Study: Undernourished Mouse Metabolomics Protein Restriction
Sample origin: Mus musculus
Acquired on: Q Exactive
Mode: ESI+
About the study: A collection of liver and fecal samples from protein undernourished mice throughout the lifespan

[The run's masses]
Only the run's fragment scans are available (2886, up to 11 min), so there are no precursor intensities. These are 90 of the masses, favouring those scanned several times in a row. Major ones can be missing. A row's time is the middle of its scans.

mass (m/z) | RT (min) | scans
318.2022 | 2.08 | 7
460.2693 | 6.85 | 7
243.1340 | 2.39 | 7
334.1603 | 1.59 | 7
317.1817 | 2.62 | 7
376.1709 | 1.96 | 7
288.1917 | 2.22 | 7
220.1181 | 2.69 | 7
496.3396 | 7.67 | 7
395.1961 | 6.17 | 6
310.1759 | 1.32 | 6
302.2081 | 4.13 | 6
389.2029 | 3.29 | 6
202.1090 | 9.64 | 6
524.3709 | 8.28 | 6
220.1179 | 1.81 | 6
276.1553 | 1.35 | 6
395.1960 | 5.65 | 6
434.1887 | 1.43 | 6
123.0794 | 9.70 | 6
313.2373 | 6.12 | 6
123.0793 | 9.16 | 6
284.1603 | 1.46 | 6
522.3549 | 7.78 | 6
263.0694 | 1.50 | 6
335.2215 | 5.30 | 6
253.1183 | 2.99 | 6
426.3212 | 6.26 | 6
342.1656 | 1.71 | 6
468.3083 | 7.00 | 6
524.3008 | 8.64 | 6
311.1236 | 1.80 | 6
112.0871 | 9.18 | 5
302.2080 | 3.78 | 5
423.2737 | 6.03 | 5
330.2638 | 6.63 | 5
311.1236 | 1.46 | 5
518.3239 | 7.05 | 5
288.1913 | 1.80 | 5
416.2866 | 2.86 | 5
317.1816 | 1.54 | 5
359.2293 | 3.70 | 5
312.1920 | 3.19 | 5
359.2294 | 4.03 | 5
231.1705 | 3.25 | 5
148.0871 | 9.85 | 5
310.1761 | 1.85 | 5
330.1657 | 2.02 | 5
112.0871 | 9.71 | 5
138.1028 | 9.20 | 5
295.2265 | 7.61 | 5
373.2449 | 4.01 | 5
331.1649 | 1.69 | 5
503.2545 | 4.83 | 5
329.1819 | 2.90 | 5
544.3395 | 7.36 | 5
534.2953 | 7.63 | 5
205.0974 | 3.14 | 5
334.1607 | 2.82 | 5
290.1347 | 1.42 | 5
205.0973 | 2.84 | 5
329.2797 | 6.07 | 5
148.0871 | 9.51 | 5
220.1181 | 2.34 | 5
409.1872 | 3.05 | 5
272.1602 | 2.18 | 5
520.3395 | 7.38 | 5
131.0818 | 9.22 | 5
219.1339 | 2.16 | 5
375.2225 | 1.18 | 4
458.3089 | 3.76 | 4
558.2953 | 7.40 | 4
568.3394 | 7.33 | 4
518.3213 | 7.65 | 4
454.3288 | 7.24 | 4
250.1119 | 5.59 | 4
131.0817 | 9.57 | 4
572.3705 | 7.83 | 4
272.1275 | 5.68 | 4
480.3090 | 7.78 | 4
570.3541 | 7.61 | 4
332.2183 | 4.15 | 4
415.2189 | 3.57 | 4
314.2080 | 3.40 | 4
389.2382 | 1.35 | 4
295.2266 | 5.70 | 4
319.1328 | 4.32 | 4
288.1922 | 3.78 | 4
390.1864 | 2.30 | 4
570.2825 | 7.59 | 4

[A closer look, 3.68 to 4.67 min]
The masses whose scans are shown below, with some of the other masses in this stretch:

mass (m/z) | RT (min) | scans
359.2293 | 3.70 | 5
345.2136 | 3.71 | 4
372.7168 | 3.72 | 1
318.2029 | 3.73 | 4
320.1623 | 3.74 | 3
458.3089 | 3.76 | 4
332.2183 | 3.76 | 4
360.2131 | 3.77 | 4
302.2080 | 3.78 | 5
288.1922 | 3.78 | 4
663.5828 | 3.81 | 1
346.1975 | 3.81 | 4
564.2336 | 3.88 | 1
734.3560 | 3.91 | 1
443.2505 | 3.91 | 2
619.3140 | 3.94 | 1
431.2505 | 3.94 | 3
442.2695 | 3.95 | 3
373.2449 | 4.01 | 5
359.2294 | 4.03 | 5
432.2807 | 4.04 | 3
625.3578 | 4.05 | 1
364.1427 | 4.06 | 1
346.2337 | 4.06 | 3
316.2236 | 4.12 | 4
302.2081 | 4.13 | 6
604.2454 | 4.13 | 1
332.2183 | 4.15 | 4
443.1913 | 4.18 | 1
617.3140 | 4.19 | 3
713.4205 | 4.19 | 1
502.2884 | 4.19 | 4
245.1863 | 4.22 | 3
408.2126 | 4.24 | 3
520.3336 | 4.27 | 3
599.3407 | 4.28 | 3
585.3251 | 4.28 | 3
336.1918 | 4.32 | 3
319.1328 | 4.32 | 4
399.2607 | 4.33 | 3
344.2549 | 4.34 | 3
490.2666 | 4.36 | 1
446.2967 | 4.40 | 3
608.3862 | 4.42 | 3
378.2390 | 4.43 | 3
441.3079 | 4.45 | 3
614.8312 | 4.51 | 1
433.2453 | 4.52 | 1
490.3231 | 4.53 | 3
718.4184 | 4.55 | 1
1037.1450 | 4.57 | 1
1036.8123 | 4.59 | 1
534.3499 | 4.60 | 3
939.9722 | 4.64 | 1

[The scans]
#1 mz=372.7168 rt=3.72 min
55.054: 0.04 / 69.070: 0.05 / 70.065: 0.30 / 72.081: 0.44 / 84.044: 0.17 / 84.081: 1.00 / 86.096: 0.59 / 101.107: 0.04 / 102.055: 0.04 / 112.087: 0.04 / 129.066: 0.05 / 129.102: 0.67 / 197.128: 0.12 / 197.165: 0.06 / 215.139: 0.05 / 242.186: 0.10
Low-mass fragments fit 129.102 C6H13N2O+, 86.096 C5H12N+, 84.081 C5H10N+, 72.081 C4H10N+, 70.065 C4H8N+. Possible markers: 86.096 (leucine or isoleucine immonium), 84.081 (lysine or pipecolate immonium), 70.065 (proline immonium). No confident formula. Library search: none.

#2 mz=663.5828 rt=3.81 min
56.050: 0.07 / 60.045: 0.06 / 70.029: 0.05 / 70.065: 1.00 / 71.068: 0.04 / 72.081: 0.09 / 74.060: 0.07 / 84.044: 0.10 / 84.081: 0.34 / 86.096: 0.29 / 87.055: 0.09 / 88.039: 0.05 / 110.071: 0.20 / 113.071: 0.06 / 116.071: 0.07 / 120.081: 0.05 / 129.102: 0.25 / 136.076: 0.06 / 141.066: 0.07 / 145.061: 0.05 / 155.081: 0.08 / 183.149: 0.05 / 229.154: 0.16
Low-mass fragments fit 129.102 C6H13N2O+, 110.071 C5H8N3+, 86.096 C5H12N+, 84.081 C5H10N+, 70.065 C4H8N+. Possible markers: 110.071 (histidine immonium), 86.096 (leucine or isoleucine immonium), 84.081 (lysine or pipecolate immonium). Formula candidates: C44H75N2O2+, score 0.21. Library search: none.

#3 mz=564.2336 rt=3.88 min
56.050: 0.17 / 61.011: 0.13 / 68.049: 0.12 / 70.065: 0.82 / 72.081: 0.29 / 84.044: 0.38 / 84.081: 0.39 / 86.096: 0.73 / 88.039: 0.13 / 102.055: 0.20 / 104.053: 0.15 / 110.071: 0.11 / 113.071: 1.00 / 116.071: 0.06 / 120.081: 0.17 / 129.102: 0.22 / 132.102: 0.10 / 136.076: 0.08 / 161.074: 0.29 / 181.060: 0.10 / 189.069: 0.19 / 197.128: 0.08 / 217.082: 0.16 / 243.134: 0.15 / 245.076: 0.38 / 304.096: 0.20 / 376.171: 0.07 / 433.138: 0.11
Low-mass fragments fit 113.071 C5H9N2O+, 86.096 C5H12N+, 84.081 C5H10N+, 84.044 C4H6NO+, 70.065 C4H8N+. Possible markers: 86.096 (leucine or isoleucine immonium), 84.081 (lysine or pipecolate immonium), 84.044 (glutamate or glutamine fragment). No confident formula. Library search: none.

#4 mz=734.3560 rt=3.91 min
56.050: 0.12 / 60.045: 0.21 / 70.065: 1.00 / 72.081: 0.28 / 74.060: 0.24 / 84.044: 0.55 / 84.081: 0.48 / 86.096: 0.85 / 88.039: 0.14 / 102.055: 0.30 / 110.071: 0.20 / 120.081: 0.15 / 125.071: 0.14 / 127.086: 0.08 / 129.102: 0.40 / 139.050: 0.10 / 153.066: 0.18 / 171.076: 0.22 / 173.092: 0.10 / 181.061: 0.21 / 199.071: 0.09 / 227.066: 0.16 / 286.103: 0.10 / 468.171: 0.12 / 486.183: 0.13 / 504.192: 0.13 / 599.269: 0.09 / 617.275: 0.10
Fragment formulas: 86.096 C5H12N+, 84.044 C4H6NO+, 70.065 C4H8N+. C30H52N7O14+; most likely C30H51N7O14 as [M+H]+. No structure assigned. Class: Polypeptides.

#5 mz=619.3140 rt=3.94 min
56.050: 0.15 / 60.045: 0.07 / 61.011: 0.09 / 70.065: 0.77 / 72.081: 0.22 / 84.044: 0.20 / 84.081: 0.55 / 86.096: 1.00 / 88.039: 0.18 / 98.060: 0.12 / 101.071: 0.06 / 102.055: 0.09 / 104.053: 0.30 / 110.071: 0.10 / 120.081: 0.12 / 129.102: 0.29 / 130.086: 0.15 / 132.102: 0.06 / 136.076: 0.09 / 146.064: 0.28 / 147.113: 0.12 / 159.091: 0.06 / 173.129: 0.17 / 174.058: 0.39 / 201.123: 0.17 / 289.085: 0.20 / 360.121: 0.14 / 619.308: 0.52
Low-mass fragments fit 129.102 C6H13N2O+, 86.096 C5H12N+, 84.081 C5H10N+, 72.081 C4H10N+, 70.065 C4H8N+. Possible markers: 86.096 (leucine or isoleucine immonium), 84.081 (lysine or pipecolate immonium), 70.065 (proline immonium). No confident formula. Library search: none.

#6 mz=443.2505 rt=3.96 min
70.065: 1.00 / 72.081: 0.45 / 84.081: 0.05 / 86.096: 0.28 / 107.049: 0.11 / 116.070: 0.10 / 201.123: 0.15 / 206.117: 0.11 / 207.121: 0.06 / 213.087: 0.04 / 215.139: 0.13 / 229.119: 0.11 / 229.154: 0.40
Ion formula probably C20H35N4O7+. This ion alone may not settle the call.

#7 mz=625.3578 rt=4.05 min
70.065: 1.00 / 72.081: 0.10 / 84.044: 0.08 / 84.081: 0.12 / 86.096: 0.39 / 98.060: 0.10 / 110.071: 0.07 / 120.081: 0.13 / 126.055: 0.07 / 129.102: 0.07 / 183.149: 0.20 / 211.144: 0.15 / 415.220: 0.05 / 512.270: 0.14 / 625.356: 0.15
C29H49N6O9+; most likely C29H48N6O9 as [M+H]+. No structure assigned.

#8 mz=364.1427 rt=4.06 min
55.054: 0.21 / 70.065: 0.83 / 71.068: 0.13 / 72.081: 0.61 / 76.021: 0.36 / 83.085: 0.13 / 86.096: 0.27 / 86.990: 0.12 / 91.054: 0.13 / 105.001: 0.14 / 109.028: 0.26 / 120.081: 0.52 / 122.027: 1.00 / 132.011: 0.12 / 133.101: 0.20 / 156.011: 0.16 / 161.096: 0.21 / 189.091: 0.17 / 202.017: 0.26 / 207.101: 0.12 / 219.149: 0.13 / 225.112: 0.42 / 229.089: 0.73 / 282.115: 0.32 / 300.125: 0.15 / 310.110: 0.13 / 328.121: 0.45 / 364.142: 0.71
Neutral losses: 2 H2O to 328.121, 3 H2O to 310.110. C15H26NO7S+; most likely C15H25NO7S as [M+H]+. No structure assigned. This scan alone may not settle the call.
Ranked candidates for C15H25NO7S [M+H]+:
- NC(CSC(CC(=O)CCCCCCCC(=O)O)C(=O)O)C(=O)O (in silico) 12%
- none of these 88%

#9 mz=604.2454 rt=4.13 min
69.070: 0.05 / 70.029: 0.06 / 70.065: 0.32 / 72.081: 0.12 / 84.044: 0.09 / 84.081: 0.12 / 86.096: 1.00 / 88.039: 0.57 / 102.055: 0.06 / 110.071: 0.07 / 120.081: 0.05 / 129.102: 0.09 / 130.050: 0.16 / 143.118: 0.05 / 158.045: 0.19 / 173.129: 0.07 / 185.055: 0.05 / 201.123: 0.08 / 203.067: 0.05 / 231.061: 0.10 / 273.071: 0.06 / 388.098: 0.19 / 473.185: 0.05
Low-mass fragments fit 158.045 C6H8NO4+, 130.050 C5H8NO3+, 88.039 C3H6NO2+, 86.096 C5H12N+, 70.065 C4H8N+. Possible markers: 86.096 (leucine or isoleucine immonium), 70.065 (proline immonium). Formula candidates: C24H38N5O13+, score 0.32. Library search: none.

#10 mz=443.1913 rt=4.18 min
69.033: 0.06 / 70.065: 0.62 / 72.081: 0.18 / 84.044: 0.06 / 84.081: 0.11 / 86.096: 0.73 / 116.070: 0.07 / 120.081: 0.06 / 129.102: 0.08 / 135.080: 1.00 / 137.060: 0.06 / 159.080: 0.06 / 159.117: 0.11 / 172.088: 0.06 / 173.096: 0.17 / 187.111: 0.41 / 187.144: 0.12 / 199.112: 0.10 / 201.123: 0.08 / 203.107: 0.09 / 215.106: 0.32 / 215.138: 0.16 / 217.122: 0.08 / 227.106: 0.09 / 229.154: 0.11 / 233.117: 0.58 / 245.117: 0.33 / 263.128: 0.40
Neutral losses: C6H12O6 to 263.128. Low-mass fragments fit 135.080 C9H11O+, 86.096 C5H12N+, 84.081 C5H10N+, 72.081 C4H10N+, 70.065 C4H8N+. Possible markers: 86.096 (leucine or isoleucine immonium), 70.065 (proline immonium). No confident formula. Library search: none.

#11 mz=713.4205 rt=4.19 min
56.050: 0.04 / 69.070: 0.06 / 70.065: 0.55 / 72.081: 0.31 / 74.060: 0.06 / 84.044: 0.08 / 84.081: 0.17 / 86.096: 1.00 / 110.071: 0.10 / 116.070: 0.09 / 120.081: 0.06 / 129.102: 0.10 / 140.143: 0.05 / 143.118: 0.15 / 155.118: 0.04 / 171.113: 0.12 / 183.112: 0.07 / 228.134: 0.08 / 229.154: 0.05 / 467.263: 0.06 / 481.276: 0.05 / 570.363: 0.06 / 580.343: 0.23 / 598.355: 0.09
Low-mass fragments fit 143.118 C7H15N2O+, 86.096 C5H12N+, 84.081 C5H10N+, 72.081 C4H10N+, 70.065 C4H8N+. Possible markers: 86.096 (leucine or isoleucine immonium), 84.081 (lysine or pipecolate immonium), 70.065 (proline immonium). No confident formula. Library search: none.

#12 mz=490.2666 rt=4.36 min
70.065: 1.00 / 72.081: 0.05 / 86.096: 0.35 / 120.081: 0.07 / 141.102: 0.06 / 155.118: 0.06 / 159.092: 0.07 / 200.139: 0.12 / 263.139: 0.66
C24H36N5O6+; most likely C24H35N5O6 as [M+H]+. No structure assigned. This scan alone may not settle the call.
Ranked candidates for C24H35N5O6 [M+H]+:
- CCC(C)C(NC(=O)C(N)CC(N)=O)C(=O)N1CCCC1C(=O)NC(Cc1ccccc1)C(=O)O (in silico) 14%
- none of these 86%

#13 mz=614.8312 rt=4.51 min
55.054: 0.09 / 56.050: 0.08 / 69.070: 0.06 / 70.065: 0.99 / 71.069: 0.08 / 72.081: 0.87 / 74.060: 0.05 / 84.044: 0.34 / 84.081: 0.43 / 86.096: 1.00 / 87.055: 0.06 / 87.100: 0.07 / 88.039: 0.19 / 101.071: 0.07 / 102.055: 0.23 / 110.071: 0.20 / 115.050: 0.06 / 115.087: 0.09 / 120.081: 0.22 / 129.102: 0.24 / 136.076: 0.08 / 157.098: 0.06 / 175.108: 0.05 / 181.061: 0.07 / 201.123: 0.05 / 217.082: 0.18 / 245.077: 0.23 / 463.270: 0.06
Low-mass fragments fit 86.096 C5H12N+, 84.081 C5H10N+, 84.044 C4H6NO+, 72.081 C4H10N+, 70.065 C4H8N+. Possible markers: 86.096 (leucine or isoleucine immonium), 84.081 (lysine or pipecolate immonium), 84.044 (glutamate or glutamine fragment). No confident formula. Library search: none.

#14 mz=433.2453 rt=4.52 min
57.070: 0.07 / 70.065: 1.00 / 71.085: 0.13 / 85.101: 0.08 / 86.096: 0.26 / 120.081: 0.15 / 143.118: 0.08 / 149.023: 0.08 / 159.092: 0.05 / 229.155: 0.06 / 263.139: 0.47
[M+H]+ of C22H32N4O5; a weak lead is CC(N)C(=O)NC(C(=O)N1CCCC1C(=O)NC(Cc1ccccc1)C(=O)O)C(C)C or something close to it.
Ranked candidates for C22H32N4O5 [M+H]+:
- CC(N)C(=O)NC(C(=O)N1CCCC1C(=O)NC(Cc1ccccc1)C(=O)O)C(C)C 25%
- CCC(C)C(NC(=O)CN)C(=O)N1CCCC1C(=O)NC(Cc1ccccc1)C(=O)O (in silico) 4%
- none of these 71%

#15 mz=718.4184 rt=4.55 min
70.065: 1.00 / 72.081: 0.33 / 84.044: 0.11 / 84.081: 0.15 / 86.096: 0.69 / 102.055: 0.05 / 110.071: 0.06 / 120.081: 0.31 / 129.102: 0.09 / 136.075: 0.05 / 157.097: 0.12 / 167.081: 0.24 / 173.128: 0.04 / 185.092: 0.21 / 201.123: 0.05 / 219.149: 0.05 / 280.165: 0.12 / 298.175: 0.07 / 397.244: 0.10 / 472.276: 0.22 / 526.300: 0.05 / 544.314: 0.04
Ion formula probably C30H65NNaO16+. This ion alone may not settle the call.

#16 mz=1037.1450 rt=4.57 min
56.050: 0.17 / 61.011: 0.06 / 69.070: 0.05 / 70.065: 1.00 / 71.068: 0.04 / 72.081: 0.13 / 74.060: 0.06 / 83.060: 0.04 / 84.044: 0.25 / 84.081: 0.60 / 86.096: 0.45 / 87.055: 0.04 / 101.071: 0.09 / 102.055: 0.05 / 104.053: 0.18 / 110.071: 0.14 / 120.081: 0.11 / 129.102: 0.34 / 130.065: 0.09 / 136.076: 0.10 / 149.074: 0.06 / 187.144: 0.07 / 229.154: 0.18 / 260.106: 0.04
Low-mass fragments fit 129.102 C6H13N2O+, 86.096 C5H12N+, 84.081 C5H10N+, 84.044 C4H6NO+, 70.065 C4H8N+. Possible markers: 86.096 (leucine or isoleucine immonium), 84.081 (lysine or pipecolate immonium), 84.044 (glutamate or glutamine fragment). No confident formula. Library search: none.

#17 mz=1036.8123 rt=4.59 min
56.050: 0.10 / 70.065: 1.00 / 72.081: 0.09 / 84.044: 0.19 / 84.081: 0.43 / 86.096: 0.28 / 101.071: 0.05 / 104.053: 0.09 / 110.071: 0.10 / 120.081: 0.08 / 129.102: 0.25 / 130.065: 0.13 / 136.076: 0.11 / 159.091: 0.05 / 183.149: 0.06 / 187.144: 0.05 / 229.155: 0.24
Low-mass fragments fit 129.102 C6H13N2O+, 86.096 C5H12N+, 84.081 C5H10N+, 84.044 C4H6NO+, 70.065 C4H8N+. Possible markers: 86.096 (leucine or isoleucine immonium), 84.081 (lysine or pipecolate immonium), 84.044 (glutamate or glutamine fragment). No confident formula. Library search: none.

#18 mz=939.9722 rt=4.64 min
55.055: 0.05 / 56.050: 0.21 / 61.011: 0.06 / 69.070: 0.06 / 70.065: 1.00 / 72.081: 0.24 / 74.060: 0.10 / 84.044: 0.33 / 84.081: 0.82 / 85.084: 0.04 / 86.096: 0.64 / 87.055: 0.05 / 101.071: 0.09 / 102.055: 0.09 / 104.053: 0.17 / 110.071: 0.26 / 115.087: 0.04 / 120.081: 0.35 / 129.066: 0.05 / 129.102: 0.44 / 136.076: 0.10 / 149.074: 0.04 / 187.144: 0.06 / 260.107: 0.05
Low-mass fragments fit 129.102 C6H13N2O+, 120.081 C8H10N+, 86.096 C5H12N+, 84.081 C5H10N+, 70.065 C4H8N+. Possible markers: 120.081 (phenylalanine immonium), 86.096 (leucine or isoleucine immonium), 84.081 (lysine or pipecolate immonium). No confident formula. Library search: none.

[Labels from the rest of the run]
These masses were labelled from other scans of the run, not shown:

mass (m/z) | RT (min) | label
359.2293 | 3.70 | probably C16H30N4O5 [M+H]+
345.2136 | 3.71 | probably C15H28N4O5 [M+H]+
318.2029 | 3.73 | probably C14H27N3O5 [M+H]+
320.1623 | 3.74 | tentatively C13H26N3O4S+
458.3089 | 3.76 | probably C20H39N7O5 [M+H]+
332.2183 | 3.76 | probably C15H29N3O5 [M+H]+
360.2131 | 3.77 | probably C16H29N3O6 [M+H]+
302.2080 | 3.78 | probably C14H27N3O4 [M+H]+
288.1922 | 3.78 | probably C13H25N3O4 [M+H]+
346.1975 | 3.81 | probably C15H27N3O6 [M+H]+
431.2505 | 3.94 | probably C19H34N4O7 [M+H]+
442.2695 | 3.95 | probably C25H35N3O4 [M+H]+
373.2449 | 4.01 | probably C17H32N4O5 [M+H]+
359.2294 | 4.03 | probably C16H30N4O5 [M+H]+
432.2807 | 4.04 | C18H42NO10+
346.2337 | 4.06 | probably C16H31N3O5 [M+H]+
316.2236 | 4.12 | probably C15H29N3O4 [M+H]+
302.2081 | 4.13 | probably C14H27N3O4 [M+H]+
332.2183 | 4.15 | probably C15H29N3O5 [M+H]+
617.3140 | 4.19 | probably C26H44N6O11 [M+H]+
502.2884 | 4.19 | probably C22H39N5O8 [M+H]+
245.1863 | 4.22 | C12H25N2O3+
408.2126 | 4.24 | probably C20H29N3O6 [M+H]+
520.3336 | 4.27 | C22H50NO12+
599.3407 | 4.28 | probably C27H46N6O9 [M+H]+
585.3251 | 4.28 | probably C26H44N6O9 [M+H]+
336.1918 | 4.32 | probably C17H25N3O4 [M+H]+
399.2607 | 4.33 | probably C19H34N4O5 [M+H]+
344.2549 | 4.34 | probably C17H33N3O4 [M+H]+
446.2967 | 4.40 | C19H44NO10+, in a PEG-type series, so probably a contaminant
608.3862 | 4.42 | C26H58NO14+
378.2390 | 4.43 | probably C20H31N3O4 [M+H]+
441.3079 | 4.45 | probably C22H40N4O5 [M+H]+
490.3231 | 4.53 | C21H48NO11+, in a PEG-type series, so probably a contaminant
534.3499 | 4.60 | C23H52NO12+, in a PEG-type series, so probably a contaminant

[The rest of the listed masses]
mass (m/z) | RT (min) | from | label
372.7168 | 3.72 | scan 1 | unassigned
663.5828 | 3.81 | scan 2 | unassigned
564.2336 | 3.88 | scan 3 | unassigned
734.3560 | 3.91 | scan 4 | probably C30H51N7O14 [M+H]+
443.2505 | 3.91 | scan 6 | tentatively C20H35N4O7+
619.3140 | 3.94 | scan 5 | unassigned
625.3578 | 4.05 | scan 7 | probably C29H48N6O9 [M+H]+
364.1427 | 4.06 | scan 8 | probably C15H25NO7S [M+H]+
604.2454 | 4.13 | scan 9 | unassigned
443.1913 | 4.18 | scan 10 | unassigned
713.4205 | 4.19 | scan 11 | unassigned
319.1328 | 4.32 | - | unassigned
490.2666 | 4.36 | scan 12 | probably C24H35N5O6 [M+H]+
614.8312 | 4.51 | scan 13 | unassigned
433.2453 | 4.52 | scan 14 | tentatively CC(N)C(=O)NC(C(=O)N1CCCC1C(=O)NC(Cc1ccccc1)C(=O)O)C(C)C or an isomer, C22H32N4O5 [M+H]+
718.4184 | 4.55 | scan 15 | tentatively C30H65NNaO16+
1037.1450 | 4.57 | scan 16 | unassigned
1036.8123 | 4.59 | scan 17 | unassigned
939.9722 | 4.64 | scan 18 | unassigned